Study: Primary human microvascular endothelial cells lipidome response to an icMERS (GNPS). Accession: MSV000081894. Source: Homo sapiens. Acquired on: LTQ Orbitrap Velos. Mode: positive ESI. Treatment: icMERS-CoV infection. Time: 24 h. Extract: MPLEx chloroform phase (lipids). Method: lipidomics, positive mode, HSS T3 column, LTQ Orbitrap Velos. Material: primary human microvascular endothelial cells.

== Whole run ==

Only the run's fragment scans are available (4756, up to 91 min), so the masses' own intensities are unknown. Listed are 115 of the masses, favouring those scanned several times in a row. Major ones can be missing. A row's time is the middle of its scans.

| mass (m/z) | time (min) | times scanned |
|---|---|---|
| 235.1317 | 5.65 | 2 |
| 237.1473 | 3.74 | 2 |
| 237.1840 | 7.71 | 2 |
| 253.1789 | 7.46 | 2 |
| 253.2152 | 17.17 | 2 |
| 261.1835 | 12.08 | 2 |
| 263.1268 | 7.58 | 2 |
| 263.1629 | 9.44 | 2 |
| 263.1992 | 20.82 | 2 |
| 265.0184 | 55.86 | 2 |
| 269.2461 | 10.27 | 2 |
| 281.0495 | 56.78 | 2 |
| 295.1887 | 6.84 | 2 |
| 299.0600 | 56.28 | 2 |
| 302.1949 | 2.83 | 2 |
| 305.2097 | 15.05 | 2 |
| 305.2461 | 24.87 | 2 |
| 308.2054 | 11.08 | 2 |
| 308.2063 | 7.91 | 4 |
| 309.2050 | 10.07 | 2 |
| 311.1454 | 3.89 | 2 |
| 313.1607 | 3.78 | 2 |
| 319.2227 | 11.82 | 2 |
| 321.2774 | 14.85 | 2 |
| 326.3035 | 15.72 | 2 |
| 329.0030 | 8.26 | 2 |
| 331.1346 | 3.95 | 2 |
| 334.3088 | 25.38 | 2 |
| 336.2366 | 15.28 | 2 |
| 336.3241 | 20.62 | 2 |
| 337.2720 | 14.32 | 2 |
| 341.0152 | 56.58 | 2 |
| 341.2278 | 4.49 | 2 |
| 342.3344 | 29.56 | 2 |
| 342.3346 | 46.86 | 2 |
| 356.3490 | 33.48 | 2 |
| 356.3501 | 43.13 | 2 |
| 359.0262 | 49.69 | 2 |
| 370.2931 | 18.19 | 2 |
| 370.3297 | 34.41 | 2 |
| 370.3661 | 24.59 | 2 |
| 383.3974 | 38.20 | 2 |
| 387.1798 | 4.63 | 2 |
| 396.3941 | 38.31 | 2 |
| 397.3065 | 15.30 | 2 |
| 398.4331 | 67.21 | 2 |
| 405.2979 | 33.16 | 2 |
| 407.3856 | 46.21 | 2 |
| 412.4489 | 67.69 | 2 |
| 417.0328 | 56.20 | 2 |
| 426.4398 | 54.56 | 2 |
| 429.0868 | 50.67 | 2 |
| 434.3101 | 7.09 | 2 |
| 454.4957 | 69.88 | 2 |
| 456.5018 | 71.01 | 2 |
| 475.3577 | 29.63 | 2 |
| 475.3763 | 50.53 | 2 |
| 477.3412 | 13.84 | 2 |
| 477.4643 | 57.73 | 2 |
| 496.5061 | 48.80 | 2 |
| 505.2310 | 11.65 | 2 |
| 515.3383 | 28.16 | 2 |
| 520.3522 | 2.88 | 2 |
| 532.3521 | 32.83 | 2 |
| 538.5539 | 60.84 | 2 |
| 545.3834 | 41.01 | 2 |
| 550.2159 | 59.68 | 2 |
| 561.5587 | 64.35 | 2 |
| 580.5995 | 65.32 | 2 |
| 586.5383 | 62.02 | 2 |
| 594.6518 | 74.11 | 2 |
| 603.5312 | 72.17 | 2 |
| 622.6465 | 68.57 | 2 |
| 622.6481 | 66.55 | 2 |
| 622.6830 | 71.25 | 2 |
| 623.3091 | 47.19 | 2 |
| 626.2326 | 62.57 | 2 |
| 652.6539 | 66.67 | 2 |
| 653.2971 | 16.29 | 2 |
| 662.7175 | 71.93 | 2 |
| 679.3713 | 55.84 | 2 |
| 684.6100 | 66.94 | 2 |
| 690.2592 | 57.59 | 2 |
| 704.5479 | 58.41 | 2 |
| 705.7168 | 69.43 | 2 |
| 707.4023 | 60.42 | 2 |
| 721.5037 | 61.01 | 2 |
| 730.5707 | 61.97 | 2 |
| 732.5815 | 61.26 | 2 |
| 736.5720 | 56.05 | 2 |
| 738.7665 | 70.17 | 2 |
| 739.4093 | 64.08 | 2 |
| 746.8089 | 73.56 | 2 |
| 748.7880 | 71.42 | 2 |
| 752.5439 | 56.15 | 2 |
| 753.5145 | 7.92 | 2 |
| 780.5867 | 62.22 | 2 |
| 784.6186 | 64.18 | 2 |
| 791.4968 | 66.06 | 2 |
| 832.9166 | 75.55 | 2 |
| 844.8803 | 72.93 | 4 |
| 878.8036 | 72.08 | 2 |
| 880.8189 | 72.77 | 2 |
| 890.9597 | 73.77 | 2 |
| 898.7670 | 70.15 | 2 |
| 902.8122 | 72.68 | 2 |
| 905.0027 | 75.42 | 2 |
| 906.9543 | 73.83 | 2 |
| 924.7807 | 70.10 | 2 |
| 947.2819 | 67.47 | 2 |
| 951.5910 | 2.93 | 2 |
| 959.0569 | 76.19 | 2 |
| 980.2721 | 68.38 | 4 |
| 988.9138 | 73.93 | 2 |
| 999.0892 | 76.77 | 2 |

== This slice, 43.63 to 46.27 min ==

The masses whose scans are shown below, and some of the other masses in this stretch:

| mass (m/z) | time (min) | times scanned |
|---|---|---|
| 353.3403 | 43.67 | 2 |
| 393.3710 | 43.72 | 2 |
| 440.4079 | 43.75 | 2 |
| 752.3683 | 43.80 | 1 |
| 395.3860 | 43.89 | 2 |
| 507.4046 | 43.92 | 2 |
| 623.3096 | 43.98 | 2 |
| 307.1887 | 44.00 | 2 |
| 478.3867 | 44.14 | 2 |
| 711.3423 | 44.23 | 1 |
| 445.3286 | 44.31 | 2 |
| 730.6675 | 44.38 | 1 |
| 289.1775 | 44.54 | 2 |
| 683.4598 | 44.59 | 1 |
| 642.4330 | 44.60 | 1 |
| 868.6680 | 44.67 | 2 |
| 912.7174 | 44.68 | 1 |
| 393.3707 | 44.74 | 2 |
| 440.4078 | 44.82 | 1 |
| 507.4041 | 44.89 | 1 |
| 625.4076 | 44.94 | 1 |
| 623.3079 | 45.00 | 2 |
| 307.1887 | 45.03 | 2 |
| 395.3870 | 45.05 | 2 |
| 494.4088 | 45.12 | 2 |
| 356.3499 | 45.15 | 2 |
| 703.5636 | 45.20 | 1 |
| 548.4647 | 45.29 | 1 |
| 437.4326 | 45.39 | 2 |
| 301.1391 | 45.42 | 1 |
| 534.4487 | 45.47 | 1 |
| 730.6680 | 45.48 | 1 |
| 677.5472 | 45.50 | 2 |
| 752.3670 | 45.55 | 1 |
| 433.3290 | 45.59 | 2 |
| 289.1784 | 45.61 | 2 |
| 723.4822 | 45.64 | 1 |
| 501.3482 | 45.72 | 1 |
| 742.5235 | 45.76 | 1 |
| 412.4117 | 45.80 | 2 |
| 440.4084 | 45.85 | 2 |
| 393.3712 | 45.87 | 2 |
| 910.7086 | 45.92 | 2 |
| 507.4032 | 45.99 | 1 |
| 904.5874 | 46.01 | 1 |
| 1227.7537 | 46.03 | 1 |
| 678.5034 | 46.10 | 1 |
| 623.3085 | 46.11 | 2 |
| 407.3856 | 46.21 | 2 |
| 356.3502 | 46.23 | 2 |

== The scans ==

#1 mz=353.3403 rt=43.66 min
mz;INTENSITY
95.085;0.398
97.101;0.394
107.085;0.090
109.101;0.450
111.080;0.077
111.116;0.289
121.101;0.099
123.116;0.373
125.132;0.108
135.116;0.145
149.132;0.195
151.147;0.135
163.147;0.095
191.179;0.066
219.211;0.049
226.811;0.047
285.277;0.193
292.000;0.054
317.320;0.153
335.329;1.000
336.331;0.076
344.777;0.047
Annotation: C23H45O2+; most likely C23H44O2 as [M+H]+. No structure assigned.
Annotated peaks: 335.329 C23H43O+ (loss of H2O) | 285.277 C18H37O2+ (loss of C5H8) | 191.179 C14H23+ | 163.147 C12H19+ | 151.147 C11H19+ | 149.132 C11H17+ | 135.116 C10H15+ | 125.132 C9H17+ | 123.116 C9H15+ | 121.101 C9H13+ | 111.116 C8H15+ | 111.080 C7H11O+ | 109.101 C8H13+ | 107.085 C8H11+ | 97.101 C7H13+ | 95.085 C7H11+

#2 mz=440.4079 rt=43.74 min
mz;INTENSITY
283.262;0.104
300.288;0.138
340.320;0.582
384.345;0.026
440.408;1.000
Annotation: C27H54NO3+; most likely C27H53NO3 as [M+H]+. No structure assigned.
Annotated peaks: 440.408 precursor | 384.345 C23H46NO3+ (loss of C4H8) | 340.320 C21H42NO2+ (loss of C6H12O) | 300.288 C18H38NO2+ (loss of C9H16O) | 283.262 C18H35O2+ (loss of C9H19NO)
Possible structures for C27H53NO3 [M+H]+ (probability): 20% CCCCCCCCCCCCCCCC(=O)OCCN1C(C)(C)CC(O)CC1(C)C (in silico) | 80% not listed

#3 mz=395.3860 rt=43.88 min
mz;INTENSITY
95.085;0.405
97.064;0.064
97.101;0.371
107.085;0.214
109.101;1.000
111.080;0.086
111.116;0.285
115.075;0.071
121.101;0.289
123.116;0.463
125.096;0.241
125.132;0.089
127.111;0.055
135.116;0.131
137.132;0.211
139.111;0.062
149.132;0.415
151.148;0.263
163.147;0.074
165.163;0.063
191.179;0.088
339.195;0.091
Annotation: Composition C26H51O2+; not identified further.
Annotated peaks: 191.179 C14H23+ | 165.163 C12H21+ | 163.147 C12H19+ | 151.148 C11H19+ | 149.132 C11H17+ | 139.111 C9H15O+ | 137.132 C10H17+ | 135.116 C10H15+ | 127.111 C8H15O+ | 125.132 C9H17+ | 125.096 C8H13O+ | 123.116 C9H15+ | 121.101 C9H13+ | 115.075 C6H11O2+ | 111.116 C8H15+ | 111.080 C7H11O+ | 109.101 C8H13+ | 107.085 C8H11+ | 97.101 C7H13+ | 97.064 C6H9O+ | 95.085 C7H11+

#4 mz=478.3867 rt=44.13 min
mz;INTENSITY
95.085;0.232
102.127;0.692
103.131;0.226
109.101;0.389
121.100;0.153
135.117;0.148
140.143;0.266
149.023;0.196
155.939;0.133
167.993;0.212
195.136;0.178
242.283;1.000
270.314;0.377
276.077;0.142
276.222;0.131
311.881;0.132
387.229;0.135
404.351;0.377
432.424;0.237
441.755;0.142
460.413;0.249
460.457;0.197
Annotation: Composition C29H52NO4+; not identified further.
Annotated peaks: 404.351 C26H46NO2+ (loss of C3H6O2) | 270.314 C18H40N+ | 242.283 C16H36N+ | 149.023 C8H5O3+ | 140.143 C9H18N+ | 135.117 C10H15+ | 121.100 C9H13+ | 109.101 C8H13+ | 102.127 C6H16N+ | 95.085 C7H11+

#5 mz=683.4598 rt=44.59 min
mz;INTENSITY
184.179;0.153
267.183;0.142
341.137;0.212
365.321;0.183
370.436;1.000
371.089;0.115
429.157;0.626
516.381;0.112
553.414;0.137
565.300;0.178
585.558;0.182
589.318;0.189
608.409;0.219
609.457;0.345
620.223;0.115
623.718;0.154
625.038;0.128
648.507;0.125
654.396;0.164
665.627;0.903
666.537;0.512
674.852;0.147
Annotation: Composition C40H63N2O7+; not identified further. This ion alone may not settle the call. Some main peaks are unassigned, so the spectrum may be mixed.

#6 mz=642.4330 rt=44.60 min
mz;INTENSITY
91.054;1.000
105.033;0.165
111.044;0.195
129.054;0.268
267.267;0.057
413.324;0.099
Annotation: C38H60NO7+; most likely C38H56O7 as [M+NH4]+. No structure assigned.
Annotated peaks: 413.324 C24H45O5+ | 267.267 C18H35O+ | 129.054 C6H9O3+ | 111.044 C6H7O2+ | 105.033 C7H5O+ | 91.054 C7H7+
Possible structures for C38H56O7 [M+NH4]+ (probability): 12% CCCCCCCCCCCCCCCCCC(=O)OCC(O)C1OC(c2ccccc2)OC2COC(c3ccccc3)OC21 | 4% CC(C)CCCCCCCCCCCCCCC(=O)OCC(O)C1OC(c2ccccc2)OC2COC(c3ccccc3)OC21 | 84% not listed

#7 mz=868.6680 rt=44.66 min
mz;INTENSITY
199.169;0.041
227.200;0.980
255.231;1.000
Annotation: C46H94NO13+; most likely C46H90O13 as [M+NH4]+. No structure assigned. Class: Glycerolipids.
Annotated peaks: 255.231 C16H31O2+ | 227.200 C14H27O2+ | 199.169 C12H23O2+
Possible structures for C46H90O13 [M+NH4]+ (probability): 22% CCCCCCCCCCCCCC(=O)OCCOCCOCCOCCOCCOCCOCCOCCOCCOCCOC(=O)CCCCCCCCCCC (in silico) | 78% not listed

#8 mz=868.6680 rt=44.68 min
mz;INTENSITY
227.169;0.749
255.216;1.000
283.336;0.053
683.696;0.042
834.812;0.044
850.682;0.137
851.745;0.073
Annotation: Composition C46H94NO13+; not identified further. A better scan would help confirm this. Some main peaks are unassigned, so the spectrum may be mixed.

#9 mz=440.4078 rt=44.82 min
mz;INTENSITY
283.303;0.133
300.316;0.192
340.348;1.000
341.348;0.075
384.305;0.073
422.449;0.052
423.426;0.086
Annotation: Composition C27H54NO3+; not identified further. A better scan would help confirm this. Some main peaks are unassigned, so the spectrum may be mixed.

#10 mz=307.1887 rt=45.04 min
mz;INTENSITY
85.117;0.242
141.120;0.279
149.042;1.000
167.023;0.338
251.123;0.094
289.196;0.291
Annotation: Tentative composition C18H27O4+. A better scan would help confirm this. Some main peaks are unassigned, so the spectrum may be mixed.

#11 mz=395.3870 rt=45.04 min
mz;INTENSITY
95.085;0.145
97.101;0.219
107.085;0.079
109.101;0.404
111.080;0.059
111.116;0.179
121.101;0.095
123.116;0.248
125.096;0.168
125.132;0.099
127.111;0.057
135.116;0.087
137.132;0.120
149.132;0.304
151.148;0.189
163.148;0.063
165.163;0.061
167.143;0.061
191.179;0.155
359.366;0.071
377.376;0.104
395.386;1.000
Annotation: C26H51O2+; most likely C26H50O2 as [M+H]+. No structure assigned.
Annotated peaks: 395.386 precursor | 377.376 C26H49O+ (loss of H2O) | 359.366 C26H47+ (loss of 2 H2O) | 191.179 C14H23+ | 167.143 C11H19O+ | 165.163 C12H21+ | 163.148 C12H19+ | 151.148 C11H19+ | 149.132 C11H17+ | 137.132 C10H17+ | 135.116 C10H15+ | 127.111 C8H15O+ | 125.132 C9H17+ | 125.096 C8H13O+ | 123.116 C9H15+ | 121.101 C9H13+ | 111.116 C8H15+ | 111.080 C7H11O+ | 109.101 C8H13+ | 107.085 C8H11+ | 97.101 C7H13+ | 95.085 C7H11+

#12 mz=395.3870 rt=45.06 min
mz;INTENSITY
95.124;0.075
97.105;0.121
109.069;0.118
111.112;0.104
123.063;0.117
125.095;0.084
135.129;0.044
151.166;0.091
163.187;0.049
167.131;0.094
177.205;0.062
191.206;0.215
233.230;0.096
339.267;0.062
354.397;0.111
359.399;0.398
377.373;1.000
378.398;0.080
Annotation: Composition C26H51O2+; not identified further. A better scan would help confirm this.

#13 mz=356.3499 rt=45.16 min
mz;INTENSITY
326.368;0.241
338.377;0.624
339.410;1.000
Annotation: Tentative composition C22H46NO2+. Some main peaks are unassigned, so the spectrum may be mixed.

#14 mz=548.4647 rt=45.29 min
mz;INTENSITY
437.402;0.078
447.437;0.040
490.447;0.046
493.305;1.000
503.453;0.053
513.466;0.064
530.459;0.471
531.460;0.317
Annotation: Tentative composition C34H62NO4+.

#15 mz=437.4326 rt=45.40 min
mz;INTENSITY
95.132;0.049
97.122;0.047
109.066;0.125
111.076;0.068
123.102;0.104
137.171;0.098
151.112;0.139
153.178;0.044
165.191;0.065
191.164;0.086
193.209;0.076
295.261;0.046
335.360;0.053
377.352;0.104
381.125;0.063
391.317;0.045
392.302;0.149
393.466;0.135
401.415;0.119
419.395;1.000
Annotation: Composition C29H57O2+; not identified further. A better scan would help confirm this. Some main peaks are unassigned, so the spectrum may be mixed.

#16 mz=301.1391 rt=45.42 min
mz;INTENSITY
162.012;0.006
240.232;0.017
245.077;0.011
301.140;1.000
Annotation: C16H22NaO4+; most likely C16H22O4 as [M+Na]+. No structure assigned.

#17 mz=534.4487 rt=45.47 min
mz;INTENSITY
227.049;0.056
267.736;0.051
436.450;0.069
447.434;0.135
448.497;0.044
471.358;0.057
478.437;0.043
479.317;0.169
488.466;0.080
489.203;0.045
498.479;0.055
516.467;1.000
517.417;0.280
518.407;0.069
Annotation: Tentative composition C33H60NO4+. Some main peaks are unassigned, so the spectrum may be mixed.

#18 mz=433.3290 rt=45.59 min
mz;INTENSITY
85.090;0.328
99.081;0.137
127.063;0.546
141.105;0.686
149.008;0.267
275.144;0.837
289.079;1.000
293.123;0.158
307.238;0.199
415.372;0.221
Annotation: Composition C27H45O4+; not identified further. A better scan would help confirm this. Some main peaks are unassigned, so the spectrum may be mixed.

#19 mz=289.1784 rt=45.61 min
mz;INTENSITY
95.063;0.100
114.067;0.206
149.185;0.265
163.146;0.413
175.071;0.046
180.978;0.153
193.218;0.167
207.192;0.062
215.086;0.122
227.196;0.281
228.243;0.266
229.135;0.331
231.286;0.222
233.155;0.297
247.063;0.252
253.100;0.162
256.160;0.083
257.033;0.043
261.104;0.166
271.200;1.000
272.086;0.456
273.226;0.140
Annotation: Tentative composition C18H25O3+. A better scan would help confirm this. Some main peaks are unassigned, so the spectrum may be mixed.

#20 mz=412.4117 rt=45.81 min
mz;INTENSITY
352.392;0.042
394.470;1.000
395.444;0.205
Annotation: Tentative composition C26H54NO2+. A better scan would help confirm this. Some main peaks are unassigned, so the spectrum may be mixed.

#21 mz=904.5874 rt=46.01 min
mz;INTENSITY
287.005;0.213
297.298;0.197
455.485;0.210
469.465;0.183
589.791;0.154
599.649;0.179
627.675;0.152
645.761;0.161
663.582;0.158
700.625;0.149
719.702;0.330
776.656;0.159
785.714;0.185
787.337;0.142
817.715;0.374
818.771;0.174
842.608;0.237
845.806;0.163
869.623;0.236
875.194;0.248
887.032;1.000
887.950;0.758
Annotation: Tentative composition C47H87NO13P+. Some main peaks are unassigned, so the spectrum may be mixed.

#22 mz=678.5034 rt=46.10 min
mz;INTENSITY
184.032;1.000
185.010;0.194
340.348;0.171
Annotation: Tentative composition C36H73NO8P+. A better scan would help confirm this.

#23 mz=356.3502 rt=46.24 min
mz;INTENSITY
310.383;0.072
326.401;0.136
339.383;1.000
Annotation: Composition C22H46NO2+; not identified further. Some main peaks are unassigned, so the spectrum may be mixed.

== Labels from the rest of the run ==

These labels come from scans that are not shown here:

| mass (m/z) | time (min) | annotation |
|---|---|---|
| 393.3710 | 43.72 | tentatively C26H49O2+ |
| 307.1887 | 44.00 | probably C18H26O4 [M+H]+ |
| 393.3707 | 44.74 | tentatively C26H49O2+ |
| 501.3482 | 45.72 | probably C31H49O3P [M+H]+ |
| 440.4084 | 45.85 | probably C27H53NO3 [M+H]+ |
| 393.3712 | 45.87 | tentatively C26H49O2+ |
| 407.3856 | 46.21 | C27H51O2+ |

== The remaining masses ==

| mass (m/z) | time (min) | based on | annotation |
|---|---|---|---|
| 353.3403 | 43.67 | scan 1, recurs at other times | probably C23H44O2 [M+H]+ (perhaps background, or a peak's tail) |
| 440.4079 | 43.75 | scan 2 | probably C27H53NO3 [M+H]+ |
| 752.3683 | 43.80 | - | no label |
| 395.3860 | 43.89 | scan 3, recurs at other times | C26H51O2+ (perhaps background, or a peak's tail) |
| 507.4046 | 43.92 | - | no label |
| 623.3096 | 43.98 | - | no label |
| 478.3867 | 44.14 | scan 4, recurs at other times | C29H52NO4+ (perhaps background, or a peak's tail) |
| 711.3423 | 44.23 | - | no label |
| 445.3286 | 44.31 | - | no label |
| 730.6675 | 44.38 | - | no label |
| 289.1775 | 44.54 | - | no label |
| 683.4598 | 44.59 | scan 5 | probably C40H63N2O7+ (the spectrum may be mixed) |
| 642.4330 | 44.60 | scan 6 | probably C38H56O7 [M+NH4]+ |
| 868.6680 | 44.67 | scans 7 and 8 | probably C46H90O13 [M+NH4]+ |
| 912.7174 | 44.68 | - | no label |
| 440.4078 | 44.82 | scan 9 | probably C27H54NO3+ (the spectrum may be mixed) |
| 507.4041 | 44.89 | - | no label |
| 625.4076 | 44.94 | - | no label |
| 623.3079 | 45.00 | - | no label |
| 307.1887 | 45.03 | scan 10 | tentatively C18H27O4+ (the spectrum may be mixed) |
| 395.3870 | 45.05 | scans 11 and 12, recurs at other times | probably C26H50O2 [M+H]+ (perhaps background, or a peak's tail) |
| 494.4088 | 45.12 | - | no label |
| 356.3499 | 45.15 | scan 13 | tentatively C22H46NO2+ (the spectrum may be mixed) |
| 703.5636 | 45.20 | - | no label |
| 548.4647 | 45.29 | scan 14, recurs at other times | tentatively C34H62NO4+ (perhaps background, or a peak's tail) |
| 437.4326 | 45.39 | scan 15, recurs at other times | probably C29H57O2+ (the spectrum may be mixed) (perhaps background, or a peak's tail) |
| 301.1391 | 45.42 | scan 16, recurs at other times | probably C16H22O4 [M+Na]+ (perhaps background, or a peak's tail) |
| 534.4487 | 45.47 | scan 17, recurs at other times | tentatively C33H60NO4+ (the spectrum may be mixed) (perhaps background, or a peak's tail) |
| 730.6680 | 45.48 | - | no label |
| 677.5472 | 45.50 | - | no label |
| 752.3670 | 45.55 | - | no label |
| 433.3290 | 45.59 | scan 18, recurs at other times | probably C27H45O4+ (the spectrum may be mixed) (perhaps background, or a peak's tail) |
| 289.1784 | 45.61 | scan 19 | tentatively C18H25O3+ (the spectrum may be mixed) |
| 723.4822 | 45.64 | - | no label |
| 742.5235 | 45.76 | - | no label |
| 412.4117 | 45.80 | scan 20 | tentatively C26H54NO2+ (the spectrum may be mixed) |
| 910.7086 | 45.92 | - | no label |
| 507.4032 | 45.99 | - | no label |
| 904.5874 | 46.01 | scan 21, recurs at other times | tentatively C47H87NO13P+ (the spectrum may be mixed) (perhaps background, or a peak's tail) |
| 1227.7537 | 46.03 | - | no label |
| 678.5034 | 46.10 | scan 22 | tentatively C36H73NO8P+ |
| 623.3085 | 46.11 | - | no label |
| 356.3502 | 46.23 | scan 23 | probably C22H46NO2+ (the spectrum may be mixed) |